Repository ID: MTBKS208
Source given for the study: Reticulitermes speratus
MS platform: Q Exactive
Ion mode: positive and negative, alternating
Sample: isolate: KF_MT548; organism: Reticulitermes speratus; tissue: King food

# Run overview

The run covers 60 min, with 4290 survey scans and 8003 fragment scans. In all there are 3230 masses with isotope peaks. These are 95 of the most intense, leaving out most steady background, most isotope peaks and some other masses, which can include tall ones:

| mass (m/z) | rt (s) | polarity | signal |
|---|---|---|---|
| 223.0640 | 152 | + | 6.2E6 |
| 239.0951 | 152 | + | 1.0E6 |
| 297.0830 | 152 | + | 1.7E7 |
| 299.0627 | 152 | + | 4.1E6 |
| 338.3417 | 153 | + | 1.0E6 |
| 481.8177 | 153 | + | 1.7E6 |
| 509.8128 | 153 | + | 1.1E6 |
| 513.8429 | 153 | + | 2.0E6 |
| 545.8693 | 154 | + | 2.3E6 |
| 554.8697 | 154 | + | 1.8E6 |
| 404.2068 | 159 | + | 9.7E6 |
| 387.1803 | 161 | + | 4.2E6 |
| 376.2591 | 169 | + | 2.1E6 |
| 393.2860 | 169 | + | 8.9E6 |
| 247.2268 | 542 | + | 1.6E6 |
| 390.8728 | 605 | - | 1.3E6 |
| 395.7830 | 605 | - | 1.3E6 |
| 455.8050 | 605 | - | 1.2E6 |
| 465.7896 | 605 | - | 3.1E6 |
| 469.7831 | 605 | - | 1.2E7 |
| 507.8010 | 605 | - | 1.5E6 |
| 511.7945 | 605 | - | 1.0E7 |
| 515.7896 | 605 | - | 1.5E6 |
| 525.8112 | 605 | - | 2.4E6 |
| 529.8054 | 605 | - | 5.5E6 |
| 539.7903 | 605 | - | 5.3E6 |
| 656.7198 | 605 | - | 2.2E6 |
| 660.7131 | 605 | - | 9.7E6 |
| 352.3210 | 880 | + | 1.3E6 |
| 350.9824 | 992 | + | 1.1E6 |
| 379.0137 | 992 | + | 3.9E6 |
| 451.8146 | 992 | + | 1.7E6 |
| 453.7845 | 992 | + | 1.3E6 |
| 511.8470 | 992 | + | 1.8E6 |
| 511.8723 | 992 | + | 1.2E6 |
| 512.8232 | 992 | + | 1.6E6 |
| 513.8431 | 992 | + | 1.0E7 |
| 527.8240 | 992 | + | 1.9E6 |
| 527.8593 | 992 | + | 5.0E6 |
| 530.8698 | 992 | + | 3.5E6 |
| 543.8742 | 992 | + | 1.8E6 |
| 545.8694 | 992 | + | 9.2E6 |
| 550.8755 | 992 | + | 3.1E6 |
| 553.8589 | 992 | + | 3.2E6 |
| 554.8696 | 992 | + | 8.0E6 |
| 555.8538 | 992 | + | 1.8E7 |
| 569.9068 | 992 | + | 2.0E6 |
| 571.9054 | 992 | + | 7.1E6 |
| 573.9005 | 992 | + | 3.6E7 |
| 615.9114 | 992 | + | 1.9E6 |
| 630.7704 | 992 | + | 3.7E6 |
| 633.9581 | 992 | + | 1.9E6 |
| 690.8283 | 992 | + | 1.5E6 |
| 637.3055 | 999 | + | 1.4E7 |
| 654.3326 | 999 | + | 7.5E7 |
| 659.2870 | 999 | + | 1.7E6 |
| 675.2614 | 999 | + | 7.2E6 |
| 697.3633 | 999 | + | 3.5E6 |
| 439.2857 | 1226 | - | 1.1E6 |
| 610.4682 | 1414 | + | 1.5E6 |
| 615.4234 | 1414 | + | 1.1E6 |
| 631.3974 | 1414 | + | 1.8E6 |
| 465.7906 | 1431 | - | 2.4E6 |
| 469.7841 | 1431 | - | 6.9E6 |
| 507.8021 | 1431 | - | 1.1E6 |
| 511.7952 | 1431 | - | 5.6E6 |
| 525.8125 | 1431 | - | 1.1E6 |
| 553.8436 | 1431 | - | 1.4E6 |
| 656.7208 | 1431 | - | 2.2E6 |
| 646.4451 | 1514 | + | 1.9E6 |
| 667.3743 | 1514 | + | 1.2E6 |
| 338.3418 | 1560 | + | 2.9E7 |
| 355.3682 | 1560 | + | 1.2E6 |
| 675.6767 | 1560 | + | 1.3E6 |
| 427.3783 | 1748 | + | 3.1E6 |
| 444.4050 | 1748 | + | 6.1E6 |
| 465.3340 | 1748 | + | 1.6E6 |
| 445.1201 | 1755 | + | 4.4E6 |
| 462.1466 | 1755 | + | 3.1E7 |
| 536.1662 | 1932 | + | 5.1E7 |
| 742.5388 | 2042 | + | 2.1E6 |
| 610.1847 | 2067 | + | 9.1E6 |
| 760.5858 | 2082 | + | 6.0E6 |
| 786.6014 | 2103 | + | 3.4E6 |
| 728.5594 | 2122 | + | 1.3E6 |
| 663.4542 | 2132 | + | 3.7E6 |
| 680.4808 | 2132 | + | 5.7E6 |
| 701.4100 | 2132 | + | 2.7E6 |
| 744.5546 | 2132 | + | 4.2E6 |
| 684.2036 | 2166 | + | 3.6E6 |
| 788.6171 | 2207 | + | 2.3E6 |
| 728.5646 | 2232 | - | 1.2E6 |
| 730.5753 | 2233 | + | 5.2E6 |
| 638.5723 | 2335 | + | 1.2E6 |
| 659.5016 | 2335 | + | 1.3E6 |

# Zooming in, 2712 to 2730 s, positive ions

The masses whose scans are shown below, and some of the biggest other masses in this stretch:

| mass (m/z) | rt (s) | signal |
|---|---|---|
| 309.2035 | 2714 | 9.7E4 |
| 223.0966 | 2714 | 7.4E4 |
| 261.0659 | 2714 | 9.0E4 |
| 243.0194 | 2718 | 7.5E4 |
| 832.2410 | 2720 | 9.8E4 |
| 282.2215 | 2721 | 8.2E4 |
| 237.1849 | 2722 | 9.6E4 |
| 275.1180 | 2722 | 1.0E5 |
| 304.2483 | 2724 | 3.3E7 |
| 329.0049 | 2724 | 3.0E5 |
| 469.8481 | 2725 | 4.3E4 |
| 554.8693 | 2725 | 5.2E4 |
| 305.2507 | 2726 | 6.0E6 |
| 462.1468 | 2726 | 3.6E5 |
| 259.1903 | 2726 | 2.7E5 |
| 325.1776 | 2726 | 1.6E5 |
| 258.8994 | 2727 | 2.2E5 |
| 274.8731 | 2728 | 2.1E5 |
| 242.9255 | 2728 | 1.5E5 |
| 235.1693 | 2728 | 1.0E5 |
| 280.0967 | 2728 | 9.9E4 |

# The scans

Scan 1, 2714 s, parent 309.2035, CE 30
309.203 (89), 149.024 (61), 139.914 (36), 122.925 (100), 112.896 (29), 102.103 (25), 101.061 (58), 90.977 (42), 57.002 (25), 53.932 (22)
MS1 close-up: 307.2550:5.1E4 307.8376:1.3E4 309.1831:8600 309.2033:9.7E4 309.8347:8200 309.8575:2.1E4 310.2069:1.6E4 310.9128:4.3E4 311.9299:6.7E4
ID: The ion is C16H30NaO4+. This ion alone may not settle the call.

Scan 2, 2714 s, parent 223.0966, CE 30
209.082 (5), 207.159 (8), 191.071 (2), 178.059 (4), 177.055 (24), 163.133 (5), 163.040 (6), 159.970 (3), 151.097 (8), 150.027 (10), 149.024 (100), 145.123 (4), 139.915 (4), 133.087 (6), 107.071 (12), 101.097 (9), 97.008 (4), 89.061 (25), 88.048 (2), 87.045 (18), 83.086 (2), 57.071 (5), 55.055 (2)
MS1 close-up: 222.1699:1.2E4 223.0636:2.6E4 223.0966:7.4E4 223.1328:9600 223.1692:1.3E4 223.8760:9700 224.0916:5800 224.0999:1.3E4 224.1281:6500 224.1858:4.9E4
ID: Likely Diethyl phthalate, CCOC(=O)c1ccccc1C(=O)OCC (C12H14O4, [M+H]+). (p = 0.85).
Possible structures for C12H14O4 [M+H]+ (probability): Diethyl phthalate, CCOC(=O)c1ccccc1C(=O)OCC (0.85) | other (0.15)
Peak assignments: 209.082 C11H13O4+ (loss of CH2) | 177.055 C10H9O3+ (loss of C2H6O) | 163.040 C9H7O3+ (loss of C3H8O) | 149.024 C8H5O3+ (loss of C4H10O) | 107.071 C4H11O3+ | 89.061 C4H9O2+ | 87.045 C4H7O2+ | 57.071 C4H9+

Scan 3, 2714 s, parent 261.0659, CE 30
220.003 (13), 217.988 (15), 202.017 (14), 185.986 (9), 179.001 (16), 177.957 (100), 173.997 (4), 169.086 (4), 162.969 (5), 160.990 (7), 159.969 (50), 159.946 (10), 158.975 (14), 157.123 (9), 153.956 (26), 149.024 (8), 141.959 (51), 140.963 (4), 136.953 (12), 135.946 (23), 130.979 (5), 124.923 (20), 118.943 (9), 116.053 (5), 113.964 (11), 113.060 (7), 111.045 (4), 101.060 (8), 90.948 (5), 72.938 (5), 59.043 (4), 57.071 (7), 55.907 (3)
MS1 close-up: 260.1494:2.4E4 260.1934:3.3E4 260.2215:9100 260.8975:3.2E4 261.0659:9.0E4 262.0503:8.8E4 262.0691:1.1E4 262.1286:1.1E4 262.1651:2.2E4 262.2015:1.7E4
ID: Unassigned.

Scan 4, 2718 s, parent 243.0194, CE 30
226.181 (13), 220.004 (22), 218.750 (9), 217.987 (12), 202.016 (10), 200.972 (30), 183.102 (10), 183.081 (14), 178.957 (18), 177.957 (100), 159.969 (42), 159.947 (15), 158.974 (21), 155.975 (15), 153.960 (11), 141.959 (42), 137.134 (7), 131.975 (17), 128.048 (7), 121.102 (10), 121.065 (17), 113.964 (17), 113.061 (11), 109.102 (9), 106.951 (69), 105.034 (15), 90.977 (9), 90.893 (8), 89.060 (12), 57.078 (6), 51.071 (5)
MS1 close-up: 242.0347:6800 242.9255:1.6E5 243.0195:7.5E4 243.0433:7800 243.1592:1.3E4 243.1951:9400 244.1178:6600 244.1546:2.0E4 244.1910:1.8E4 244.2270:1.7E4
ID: Reads as inorganic or metal-containing ion. (p = 0.80) The spectrum may be mixed.

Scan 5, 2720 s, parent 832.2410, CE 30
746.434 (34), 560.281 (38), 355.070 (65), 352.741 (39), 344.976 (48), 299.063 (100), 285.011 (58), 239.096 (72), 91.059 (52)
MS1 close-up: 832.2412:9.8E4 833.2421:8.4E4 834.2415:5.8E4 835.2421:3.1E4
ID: Reads as siloxane background ion. (p = 0.95)

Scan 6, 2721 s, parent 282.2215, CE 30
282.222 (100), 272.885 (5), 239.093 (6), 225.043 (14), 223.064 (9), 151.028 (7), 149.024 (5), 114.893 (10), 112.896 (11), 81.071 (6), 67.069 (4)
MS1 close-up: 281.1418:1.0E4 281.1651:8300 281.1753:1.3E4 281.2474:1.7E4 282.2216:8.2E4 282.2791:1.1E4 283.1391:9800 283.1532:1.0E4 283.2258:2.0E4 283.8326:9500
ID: Reads as siloxane background ion. (p = 0.95)

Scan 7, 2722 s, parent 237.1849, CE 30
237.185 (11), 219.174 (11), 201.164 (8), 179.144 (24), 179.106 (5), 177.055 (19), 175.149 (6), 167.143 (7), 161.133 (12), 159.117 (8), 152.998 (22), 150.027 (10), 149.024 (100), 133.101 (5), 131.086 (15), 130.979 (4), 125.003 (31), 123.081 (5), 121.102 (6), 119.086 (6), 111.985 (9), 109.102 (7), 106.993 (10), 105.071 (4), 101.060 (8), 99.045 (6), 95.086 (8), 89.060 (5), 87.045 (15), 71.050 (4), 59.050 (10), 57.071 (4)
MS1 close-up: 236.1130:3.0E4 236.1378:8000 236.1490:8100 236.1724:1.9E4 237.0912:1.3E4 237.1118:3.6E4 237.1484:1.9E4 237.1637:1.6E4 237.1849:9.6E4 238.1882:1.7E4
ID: Ion C15H25O2+, likely [M+H]+ of C15H24O2; structure open. Much of the strong signal is not assigned to this ion.

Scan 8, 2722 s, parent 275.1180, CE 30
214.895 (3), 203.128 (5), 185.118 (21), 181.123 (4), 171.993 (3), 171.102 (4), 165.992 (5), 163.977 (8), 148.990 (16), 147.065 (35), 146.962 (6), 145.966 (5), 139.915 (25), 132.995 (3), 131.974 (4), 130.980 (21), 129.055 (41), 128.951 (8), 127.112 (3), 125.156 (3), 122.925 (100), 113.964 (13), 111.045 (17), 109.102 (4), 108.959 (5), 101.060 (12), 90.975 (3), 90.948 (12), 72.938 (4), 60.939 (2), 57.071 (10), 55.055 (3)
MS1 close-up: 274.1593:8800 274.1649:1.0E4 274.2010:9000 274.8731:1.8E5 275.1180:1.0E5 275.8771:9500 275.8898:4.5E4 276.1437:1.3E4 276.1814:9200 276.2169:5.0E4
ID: Likely iron adduct ion: FeC12H24N2Na+. (p = 0.88) The spectrum may be mixed.

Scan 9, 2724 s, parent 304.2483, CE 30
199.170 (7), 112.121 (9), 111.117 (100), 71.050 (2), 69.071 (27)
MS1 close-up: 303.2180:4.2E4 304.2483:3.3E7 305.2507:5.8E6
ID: Likely 2,2,4-Trimethyl-1,3-pentadienol diisobutyrate, CC(C)C(=O)OCC(C)(C)C(OC(=O)C(C)C)C(C)C (C16H30O4, [M+NH4]+). (p = 0.87).
Possible structures for C16H30O4 [M+NH4]+ (probability): 2,2,4-Trimethyl-1,3-pentadienol diisobutyrate, CC(C)C(=O)OCC(C)(C)C(OC(=O)C(C)C)C(C)C (0.87) | (3-butanoyloxy-2,2,4-trimethylpentyl) butanoate, CCCC(=O)OCC(C)(C)C(OC(=O)CCC)C(C)C (0.04) | other (0.09)
Peak assignments: 199.170 C12H23O2+ | 111.117 C8H15+ | 69.071 C5H9+

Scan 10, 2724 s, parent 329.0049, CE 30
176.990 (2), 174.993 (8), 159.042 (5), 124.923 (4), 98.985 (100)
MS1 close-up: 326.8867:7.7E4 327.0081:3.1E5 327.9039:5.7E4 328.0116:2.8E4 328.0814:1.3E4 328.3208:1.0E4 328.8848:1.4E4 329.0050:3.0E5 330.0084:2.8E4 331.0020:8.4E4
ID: Tentative formulas, best first: C6H11N4O8P2+ 0.27.

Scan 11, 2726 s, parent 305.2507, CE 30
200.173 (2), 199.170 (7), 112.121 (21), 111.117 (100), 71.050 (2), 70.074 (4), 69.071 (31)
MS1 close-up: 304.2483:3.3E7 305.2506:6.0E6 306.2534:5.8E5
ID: [M+NH4]+ of C16H30O4; best candidate, uncertain: 2,2,4-Trimethyl-1,3-pentadienol diisobutyrate, CC(C)C(=O)OCC(C)(C)C(OC(=O)C(C)C)C(C)C. What was isolated is the M+1 isotope of that ion. (p = 0.64)

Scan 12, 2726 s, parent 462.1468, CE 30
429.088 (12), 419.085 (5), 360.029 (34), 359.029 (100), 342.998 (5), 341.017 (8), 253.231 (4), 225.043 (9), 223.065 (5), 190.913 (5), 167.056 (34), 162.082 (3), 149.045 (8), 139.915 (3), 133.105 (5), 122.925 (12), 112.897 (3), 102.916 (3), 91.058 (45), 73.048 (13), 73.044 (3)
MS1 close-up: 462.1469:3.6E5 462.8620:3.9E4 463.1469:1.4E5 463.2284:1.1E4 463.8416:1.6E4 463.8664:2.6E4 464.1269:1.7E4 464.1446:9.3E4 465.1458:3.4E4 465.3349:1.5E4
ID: Reads as siloxane background ion. (p = 0.95)

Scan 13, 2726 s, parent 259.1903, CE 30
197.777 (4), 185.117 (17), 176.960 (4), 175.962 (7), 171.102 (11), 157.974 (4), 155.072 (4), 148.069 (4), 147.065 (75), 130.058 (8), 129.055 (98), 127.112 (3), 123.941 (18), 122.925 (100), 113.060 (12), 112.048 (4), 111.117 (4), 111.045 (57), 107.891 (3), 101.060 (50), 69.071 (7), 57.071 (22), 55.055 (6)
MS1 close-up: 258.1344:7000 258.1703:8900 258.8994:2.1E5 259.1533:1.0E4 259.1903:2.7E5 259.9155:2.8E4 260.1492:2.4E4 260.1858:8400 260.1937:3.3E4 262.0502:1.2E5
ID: The ion is C14H27O4+. (p = 1.00).
Peak assignments: 185.117 C10H17O3+ (loss of C4H10O) | 171.102 C9H15O3+ (loss of C5H12O) | 147.065 C6H11O4+ | 129.055 C6H9O3+ | 113.060 C6H9O2+ | 111.117 C8H15+ | 111.045 C6H7O2+ | 101.060 C5H9O2+ | 69.071 C5H9+ | 57.071 C4H9+ | 55.055 C4H7+

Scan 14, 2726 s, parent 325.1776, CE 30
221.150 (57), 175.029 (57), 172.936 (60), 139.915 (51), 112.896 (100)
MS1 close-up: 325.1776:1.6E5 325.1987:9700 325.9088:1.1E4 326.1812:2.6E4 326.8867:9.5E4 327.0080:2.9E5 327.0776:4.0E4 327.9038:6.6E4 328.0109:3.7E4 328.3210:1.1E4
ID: The ion is C16H30KO4+. This ion alone may not settle the call. Much of the strong signal is not assigned to this ion.

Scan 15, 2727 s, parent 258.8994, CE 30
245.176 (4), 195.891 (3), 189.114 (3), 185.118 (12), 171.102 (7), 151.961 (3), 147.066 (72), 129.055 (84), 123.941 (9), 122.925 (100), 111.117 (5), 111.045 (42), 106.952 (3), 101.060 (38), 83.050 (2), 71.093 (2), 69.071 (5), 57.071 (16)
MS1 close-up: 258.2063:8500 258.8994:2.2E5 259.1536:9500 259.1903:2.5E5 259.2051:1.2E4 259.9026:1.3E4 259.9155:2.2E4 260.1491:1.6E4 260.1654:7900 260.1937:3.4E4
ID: Unassigned. The spectrum may be mixed.

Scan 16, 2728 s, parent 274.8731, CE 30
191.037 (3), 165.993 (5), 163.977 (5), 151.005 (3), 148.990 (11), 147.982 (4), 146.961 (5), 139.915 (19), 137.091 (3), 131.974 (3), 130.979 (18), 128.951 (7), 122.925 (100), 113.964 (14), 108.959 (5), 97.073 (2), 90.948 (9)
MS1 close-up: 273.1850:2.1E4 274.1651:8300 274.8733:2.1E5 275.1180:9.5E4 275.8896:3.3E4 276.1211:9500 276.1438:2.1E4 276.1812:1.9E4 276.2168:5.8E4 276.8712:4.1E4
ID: Reads as inorganic or metal-containing ion. (p = 0.80)

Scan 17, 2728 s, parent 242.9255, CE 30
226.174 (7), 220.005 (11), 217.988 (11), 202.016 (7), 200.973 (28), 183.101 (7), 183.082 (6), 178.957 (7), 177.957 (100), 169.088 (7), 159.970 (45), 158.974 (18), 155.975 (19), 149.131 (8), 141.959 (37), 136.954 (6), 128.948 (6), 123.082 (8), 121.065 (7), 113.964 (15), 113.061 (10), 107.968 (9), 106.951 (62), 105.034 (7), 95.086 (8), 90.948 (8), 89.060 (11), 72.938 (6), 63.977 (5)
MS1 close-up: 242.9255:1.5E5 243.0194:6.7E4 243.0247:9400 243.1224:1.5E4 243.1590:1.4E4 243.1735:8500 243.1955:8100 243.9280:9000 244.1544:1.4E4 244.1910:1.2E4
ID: Reads as inorganic or metal-containing ion. (p = 0.80)

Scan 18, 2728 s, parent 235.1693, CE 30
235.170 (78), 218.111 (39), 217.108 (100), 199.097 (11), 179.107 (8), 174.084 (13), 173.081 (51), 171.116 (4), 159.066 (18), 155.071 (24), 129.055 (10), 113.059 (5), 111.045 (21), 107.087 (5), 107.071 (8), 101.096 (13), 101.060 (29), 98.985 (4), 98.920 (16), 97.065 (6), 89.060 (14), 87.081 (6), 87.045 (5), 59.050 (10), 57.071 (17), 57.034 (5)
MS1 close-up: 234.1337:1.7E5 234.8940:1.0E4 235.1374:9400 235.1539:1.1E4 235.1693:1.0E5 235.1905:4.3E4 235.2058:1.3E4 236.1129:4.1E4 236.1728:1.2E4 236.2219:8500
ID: The ion is C15H23O2+. This ion alone may not settle the call. Much of the strong signal is not assigned to this ion.

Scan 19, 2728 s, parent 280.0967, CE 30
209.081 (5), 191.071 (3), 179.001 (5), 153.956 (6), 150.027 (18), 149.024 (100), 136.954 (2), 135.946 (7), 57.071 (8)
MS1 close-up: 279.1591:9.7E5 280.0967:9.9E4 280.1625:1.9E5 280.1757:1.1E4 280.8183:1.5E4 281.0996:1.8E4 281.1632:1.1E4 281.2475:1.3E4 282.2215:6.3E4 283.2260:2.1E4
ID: Tentative formulas, best first: C17H14NO3+ 0.80. The first would be C17H13NO3 as [M+H]+. The spectrum may be mixed.

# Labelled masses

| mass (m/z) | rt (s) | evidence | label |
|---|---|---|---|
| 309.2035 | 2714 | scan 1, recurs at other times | probably C16H30NaO4+ (perhaps background, or a peak's tail) |
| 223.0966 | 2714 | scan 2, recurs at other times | likely Diethyl phthalate, C12H14O4 [M+H]+, usually a lab contaminant (perhaps background, or a peak's tail) |
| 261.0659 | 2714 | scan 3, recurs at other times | unknown (perhaps background, or a peak's tail) |
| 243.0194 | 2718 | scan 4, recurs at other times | probably an inorganic or metal-containing ion (perhaps background, or a peak's tail) |
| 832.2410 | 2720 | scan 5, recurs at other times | probably a siloxane background ion (perhaps background, or a peak's tail) |
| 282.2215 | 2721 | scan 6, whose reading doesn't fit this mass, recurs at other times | unknown (perhaps background, or a peak's tail) |
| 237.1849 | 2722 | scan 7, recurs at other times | probably C15H24O2 [M+H]+ (the spectrum may be mixed) (perhaps background, or a peak's tail) |
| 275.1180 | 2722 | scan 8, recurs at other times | probably an iron adduct ion (perhaps background, or a peak's tail) |
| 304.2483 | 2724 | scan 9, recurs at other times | likely 2,2,4-Trimethyl-1,3-pentadienol diisobutyrate, C16H30O4 [M+NH4]+, usually a lab contaminant (perhaps background, or a peak's tail) |
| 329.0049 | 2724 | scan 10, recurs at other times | unknown (perhaps background, or a peak's tail) |
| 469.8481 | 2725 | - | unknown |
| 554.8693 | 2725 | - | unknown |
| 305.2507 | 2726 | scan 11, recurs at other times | perhaps an isotope peak of C16H34NO4+ (perhaps background, or a peak's tail) |
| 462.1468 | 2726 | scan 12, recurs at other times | probably a siloxane background ion (perhaps background, or a peak's tail) |
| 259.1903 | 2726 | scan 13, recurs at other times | C14H27O4+ (perhaps background, or a peak's tail) |
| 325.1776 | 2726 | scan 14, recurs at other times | probably C16H30KO4+ (the spectrum may be mixed) (perhaps background, or a peak's tail) |
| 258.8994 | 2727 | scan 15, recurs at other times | unknown (perhaps background, or a peak's tail) |
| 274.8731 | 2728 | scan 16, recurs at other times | probably an inorganic or metal-containing ion (perhaps background, or a peak's tail) |
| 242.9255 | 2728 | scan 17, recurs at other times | probably an inorganic or metal-containing ion (perhaps background, or a peak's tail) |
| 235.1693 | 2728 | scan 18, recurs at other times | probably C15H23O2+ (the spectrum may be mixed) (perhaps background, or a peak's tail) |
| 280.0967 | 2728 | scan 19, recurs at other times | unknown (perhaps background, or a peak's tail) |